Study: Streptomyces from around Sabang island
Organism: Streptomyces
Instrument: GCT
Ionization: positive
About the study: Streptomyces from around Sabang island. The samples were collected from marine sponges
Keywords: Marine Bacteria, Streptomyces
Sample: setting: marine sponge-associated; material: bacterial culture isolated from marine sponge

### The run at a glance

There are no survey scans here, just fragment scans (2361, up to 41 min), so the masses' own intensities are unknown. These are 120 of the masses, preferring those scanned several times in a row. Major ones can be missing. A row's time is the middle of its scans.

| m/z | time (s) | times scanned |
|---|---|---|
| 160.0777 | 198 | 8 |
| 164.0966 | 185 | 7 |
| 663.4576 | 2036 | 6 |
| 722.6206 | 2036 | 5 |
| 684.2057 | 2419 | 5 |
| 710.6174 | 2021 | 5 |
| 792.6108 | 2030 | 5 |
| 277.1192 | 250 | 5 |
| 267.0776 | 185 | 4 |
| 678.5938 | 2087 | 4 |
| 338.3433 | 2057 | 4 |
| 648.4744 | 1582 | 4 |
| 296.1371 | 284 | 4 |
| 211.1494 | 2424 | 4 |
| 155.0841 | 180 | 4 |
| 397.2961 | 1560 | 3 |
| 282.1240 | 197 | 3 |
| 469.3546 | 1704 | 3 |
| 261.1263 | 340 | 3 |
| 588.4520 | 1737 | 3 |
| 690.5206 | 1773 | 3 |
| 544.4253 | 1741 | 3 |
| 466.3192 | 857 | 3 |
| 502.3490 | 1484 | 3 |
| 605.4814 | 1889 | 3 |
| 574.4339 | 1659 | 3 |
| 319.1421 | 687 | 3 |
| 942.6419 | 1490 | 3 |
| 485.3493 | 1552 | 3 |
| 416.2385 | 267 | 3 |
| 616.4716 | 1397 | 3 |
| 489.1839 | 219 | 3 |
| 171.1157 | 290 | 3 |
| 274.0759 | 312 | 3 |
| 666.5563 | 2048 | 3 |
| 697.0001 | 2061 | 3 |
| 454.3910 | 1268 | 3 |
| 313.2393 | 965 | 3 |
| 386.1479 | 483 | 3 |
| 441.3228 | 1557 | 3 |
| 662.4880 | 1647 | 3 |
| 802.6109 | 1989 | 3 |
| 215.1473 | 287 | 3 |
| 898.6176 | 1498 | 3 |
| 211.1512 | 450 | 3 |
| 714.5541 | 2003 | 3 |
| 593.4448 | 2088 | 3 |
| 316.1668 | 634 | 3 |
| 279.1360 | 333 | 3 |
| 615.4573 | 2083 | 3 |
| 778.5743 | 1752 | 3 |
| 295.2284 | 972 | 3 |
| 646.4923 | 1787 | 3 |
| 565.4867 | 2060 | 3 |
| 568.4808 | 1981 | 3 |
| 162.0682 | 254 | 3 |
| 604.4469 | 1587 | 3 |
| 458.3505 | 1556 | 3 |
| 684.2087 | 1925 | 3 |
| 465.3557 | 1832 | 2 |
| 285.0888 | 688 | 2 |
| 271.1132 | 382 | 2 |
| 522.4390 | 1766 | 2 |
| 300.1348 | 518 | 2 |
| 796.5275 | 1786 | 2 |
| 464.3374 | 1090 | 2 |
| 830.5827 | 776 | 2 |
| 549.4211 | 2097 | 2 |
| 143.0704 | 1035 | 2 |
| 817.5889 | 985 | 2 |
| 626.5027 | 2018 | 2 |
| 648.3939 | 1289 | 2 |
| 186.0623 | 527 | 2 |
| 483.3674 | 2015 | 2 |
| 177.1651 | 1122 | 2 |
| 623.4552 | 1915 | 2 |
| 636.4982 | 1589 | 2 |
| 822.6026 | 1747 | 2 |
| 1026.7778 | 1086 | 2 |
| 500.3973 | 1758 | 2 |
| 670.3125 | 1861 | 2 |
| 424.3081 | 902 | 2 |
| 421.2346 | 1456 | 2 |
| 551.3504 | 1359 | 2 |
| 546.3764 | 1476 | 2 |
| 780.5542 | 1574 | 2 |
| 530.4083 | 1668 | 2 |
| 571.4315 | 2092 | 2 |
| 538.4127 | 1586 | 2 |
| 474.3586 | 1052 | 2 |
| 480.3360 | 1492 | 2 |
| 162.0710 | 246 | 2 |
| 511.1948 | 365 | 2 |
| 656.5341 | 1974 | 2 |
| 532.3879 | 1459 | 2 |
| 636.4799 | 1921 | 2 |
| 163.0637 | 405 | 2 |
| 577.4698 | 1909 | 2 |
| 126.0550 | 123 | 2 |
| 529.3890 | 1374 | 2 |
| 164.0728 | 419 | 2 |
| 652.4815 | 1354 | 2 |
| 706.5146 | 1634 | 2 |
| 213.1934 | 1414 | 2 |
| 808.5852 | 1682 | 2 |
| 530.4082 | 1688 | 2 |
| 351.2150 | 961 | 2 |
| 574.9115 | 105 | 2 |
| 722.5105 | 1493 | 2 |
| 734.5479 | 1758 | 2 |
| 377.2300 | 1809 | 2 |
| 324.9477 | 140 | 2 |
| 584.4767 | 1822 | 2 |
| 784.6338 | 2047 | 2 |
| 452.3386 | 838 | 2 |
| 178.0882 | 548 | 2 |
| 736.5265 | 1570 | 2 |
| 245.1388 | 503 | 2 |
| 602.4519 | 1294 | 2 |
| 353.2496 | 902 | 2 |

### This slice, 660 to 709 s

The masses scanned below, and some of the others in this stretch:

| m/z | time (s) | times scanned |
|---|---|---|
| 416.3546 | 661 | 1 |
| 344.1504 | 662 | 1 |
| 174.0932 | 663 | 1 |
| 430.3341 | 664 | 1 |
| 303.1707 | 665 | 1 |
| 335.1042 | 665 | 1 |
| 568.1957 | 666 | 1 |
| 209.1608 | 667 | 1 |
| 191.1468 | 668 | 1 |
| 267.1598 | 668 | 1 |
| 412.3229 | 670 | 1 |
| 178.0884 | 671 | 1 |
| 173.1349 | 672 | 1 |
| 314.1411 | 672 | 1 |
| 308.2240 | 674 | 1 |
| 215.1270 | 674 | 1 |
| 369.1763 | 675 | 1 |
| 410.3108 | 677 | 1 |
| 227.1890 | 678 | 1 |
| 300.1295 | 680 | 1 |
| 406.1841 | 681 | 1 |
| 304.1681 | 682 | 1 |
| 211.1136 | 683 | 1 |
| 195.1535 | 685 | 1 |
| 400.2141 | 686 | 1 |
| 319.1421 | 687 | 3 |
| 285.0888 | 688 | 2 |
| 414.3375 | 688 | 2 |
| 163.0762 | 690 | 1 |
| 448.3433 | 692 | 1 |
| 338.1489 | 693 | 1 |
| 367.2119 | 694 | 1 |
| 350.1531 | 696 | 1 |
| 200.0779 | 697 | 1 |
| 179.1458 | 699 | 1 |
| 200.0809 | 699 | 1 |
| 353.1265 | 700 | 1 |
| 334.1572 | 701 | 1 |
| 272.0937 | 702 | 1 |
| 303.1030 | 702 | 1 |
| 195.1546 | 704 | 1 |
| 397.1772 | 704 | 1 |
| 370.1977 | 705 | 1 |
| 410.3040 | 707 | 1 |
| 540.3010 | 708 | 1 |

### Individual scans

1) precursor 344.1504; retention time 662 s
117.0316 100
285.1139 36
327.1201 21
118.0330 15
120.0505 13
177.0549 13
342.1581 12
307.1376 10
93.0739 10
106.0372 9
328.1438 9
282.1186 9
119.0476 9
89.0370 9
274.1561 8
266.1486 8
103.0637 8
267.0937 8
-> Ion formula probably C19H22NO5+. Much of the strong signal is not assigned to this ion.

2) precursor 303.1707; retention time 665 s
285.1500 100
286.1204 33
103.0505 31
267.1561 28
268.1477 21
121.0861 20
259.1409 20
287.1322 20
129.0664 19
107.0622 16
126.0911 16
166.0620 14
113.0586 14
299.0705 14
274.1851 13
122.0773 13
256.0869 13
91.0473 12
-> Fragments with one fitting formula: 121.0861 C5H13O3+. Formula: undetermined. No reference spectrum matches.

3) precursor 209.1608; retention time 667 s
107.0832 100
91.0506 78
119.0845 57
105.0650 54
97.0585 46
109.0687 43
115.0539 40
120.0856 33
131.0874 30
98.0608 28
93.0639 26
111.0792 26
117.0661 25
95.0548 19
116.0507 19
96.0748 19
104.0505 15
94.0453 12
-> Fragments with one fitting formula: 105.0650 C3H9N2O2+. Formula: undetermined. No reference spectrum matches.

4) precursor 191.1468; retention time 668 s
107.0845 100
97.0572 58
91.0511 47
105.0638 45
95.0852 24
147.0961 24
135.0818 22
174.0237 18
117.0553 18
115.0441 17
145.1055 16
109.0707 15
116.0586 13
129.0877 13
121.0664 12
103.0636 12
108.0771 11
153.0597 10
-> Neutral losses: C2H6O to 145.1055. Formula: undetermined. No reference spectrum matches.

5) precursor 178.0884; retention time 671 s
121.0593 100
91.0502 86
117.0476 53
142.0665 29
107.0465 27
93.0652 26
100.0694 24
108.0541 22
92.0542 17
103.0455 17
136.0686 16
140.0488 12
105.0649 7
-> Neutral losses: 2 H2O to 142.0665. Formula: undetermined. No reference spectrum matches.

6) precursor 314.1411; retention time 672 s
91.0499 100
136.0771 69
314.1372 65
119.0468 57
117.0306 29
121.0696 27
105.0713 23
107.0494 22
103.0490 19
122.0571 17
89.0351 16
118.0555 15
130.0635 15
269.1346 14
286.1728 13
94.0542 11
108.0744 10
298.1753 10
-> Ion C18H20NO4+, likely [M+H]+ of C18H19NO4; structure open. Much of the strong signal is not assigned to this ion.

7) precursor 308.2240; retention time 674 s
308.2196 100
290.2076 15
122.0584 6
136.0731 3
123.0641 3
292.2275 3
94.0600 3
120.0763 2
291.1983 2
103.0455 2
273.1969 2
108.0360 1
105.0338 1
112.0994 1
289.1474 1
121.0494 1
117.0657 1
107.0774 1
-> Neutral losses: NH3 to 291.1983. Formula: undetermined. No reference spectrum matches.

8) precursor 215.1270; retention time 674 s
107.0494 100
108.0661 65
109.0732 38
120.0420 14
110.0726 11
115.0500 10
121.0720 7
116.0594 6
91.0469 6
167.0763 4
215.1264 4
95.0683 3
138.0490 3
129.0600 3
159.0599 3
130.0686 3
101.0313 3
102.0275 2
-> Possibly a dimer of the ion at 108.0661. Formula: undetermined. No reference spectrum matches.

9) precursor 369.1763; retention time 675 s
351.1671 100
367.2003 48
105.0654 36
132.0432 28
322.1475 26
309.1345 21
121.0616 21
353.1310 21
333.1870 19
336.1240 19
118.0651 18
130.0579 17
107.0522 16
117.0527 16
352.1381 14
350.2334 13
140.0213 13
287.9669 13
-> Fragments with one fitting formula: 118.0651 C8H8N+, 105.0654 C3H9N2O2+. Formula: undetermined. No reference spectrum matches.

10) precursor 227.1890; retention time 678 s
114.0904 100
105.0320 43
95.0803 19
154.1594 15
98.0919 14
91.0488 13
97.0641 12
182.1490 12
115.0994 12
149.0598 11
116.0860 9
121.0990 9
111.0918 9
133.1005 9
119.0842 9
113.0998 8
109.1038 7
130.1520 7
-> Fragments with one fitting formula: 154.1594 C10H20N+. Formula: undetermined. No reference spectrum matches.

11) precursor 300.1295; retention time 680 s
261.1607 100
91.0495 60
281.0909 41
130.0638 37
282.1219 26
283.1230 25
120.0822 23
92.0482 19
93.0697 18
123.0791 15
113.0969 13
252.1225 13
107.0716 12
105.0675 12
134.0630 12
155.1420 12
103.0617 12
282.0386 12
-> Fragments with one fitting formula: 120.0822 C8H10N+, 113.0969 C7H13O+, 93.0697 C7H9+. Commonly read as 120.0822 (phenylalanine immonium), though other structures fit. Formula: undetermined. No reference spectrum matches.

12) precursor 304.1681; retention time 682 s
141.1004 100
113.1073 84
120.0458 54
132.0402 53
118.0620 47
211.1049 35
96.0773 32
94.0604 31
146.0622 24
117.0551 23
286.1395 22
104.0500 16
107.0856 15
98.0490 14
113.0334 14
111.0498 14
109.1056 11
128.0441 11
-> Fragments with one fitting formula: 117.0551 C5H9O3+, 113.1073 C6H13N2+, 107.0856 C8H11+, 104.0500 C7H6N+. Formula: undetermined. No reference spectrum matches.

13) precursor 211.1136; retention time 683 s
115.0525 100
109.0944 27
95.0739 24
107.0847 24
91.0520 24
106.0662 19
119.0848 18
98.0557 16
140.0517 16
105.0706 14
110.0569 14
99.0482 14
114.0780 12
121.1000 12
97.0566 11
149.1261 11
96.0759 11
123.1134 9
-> Fragments with one fitting formula: 105.0706 C8H9+. Formula: undetermined. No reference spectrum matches.

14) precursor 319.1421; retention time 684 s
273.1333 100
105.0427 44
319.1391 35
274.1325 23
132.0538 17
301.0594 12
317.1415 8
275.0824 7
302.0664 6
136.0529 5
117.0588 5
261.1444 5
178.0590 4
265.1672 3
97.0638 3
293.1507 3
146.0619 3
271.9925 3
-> Ranked ion formulas (unconfirmed): C15H19N4O4+ 0.22. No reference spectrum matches.

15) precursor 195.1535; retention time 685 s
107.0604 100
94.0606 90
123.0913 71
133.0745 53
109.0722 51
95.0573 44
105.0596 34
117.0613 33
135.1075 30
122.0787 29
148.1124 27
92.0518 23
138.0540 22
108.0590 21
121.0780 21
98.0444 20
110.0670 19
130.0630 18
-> Formula: undetermined. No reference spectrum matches.

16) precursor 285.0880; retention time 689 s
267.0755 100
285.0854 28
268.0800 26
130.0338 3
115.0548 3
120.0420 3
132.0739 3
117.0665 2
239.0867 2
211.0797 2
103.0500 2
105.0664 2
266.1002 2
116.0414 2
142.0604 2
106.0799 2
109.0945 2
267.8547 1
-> Neutral losses: H2O to 267.0755. Ranked ion formulas (unconfirmed): C15H13N2O4+ 0.82. Top candidate: [M+H]+ of C15H12N2O4. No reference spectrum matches.

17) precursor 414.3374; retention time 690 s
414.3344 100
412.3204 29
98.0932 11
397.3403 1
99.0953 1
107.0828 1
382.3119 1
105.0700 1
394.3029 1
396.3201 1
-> Ion formula C27H44NO2+; adduct and structure open.

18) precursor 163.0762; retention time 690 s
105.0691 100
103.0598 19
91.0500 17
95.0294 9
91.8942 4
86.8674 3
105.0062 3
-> Ranked ion formulas (unconfirmed): C10H11O2+ 0.62. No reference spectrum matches.

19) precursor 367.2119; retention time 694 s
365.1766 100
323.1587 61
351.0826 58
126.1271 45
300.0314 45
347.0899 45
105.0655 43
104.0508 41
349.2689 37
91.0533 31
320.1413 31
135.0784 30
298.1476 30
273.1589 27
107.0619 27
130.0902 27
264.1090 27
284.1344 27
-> Fragments with one fitting formula: 126.1271 C8H16N+, 105.0655 C3H9N2O2+, 104.0508 C7H6N+. Formula: undetermined. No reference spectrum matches.

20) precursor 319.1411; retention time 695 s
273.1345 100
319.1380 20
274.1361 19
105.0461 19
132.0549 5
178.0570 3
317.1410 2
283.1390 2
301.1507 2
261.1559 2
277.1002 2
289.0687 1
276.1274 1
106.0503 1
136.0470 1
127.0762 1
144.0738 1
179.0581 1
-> Neutral losses: CH2O2 to 273.1345. Ranked ion formulas (unconfirmed): C15H19N4O4+ 0.38. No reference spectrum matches.

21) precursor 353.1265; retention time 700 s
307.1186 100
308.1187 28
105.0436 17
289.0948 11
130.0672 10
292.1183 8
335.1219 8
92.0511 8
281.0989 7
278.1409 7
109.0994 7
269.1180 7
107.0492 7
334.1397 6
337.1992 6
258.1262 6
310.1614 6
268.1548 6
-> Ion formula probably C18H17N4O4+. Estimated probability 0.63.
Peak formulas, by exact mass: 307.1186 C17H15N4O2+ (loss of CH2O2) | 289.0948 C13H13N4O4+ (loss of C5H4) | 107.0492 C7H7O+

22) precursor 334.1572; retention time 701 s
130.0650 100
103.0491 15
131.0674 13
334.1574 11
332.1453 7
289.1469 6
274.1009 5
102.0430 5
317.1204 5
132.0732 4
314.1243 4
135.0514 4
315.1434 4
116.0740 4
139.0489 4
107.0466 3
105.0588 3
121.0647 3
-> Ion C20H20N3O2+, likely [M+H]+ of C20H19N3O2; structure open. Estimated probability 0.77.
Peak formulas, by exact mass: 334.1574 precursor | 130.0650 C9H8N+

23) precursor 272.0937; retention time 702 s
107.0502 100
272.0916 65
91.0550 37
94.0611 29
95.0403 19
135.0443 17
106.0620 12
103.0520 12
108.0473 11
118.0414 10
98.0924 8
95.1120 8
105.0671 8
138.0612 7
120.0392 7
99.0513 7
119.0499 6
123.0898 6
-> Ion formula probably C15H14NO4+. Estimated probability 0.88.
Peak formulas, by exact mass: 272.0916 precursor | 135.0443 C8H7O2+ (loss of C7H7NO2) | 119.0499 C8H7O+ (loss of C7H7NO3) | 118.0414 C8H6O+• | 107.0502 C7H7O+ (loss of C8H7NO3) | 91.0550 C7H7+ (loss of C8H7NO4)

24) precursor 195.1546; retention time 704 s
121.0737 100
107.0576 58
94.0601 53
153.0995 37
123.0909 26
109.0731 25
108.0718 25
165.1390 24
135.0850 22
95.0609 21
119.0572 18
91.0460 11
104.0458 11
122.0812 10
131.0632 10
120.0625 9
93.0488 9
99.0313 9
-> Formula: undetermined. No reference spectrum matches.

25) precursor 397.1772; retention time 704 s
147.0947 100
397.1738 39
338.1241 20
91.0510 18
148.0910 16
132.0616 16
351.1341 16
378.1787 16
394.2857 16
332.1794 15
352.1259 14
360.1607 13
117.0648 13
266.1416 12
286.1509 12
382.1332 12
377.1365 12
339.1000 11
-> Neutral losses: C2H6O to 351.1341. Formula: undetermined. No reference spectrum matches.

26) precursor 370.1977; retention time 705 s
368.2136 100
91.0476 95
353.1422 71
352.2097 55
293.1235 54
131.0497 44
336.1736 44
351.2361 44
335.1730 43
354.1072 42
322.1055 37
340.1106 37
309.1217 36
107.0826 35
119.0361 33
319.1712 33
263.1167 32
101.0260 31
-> Formula: undetermined. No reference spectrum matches.

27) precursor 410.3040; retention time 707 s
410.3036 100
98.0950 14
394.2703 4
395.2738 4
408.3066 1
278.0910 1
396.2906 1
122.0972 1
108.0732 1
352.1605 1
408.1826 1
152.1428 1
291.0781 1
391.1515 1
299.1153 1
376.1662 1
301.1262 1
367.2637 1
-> Fragments with one fitting formula: 122.0972 C8H12N+. Formula: undetermined. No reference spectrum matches.

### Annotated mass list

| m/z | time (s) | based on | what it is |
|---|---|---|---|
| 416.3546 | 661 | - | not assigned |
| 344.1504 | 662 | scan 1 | tentatively C19H22NO5+ (the spectrum may be mixed) |
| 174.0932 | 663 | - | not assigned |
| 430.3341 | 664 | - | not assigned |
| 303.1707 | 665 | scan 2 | not assigned |
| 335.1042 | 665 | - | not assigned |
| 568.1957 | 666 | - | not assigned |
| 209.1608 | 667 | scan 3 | not assigned |
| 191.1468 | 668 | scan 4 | not assigned |
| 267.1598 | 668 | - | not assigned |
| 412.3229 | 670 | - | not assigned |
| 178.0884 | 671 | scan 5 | not assigned |
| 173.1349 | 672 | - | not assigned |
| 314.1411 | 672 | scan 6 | probably C18H19NO4 [M+H]+ (the spectrum may be mixed) |
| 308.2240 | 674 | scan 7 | not assigned |
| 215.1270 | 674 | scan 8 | not assigned |
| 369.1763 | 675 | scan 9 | not assigned |
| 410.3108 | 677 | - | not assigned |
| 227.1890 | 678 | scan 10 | not assigned |
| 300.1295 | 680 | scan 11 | not assigned |
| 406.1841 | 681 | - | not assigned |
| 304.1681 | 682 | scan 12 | not assigned |
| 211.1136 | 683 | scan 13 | not assigned |
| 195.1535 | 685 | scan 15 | not assigned |
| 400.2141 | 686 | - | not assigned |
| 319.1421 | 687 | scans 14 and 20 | not assigned |
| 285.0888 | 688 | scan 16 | not assigned |
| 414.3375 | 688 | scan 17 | probably C27H44NO2+ |
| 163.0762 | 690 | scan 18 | not assigned |
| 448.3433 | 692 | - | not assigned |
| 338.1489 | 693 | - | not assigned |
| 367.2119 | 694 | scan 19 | not assigned |
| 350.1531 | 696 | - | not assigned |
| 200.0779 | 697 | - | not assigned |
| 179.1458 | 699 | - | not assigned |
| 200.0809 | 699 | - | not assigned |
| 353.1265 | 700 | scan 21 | tentatively C18H17N4O4+ |
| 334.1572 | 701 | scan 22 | probably C20H19N3O2 [M+H]+ |
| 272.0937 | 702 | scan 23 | tentatively C15H14NO4+ |
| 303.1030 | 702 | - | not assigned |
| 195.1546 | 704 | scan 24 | not assigned |
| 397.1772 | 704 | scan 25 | not assigned |
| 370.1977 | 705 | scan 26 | not assigned |
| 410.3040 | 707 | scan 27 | not assigned |
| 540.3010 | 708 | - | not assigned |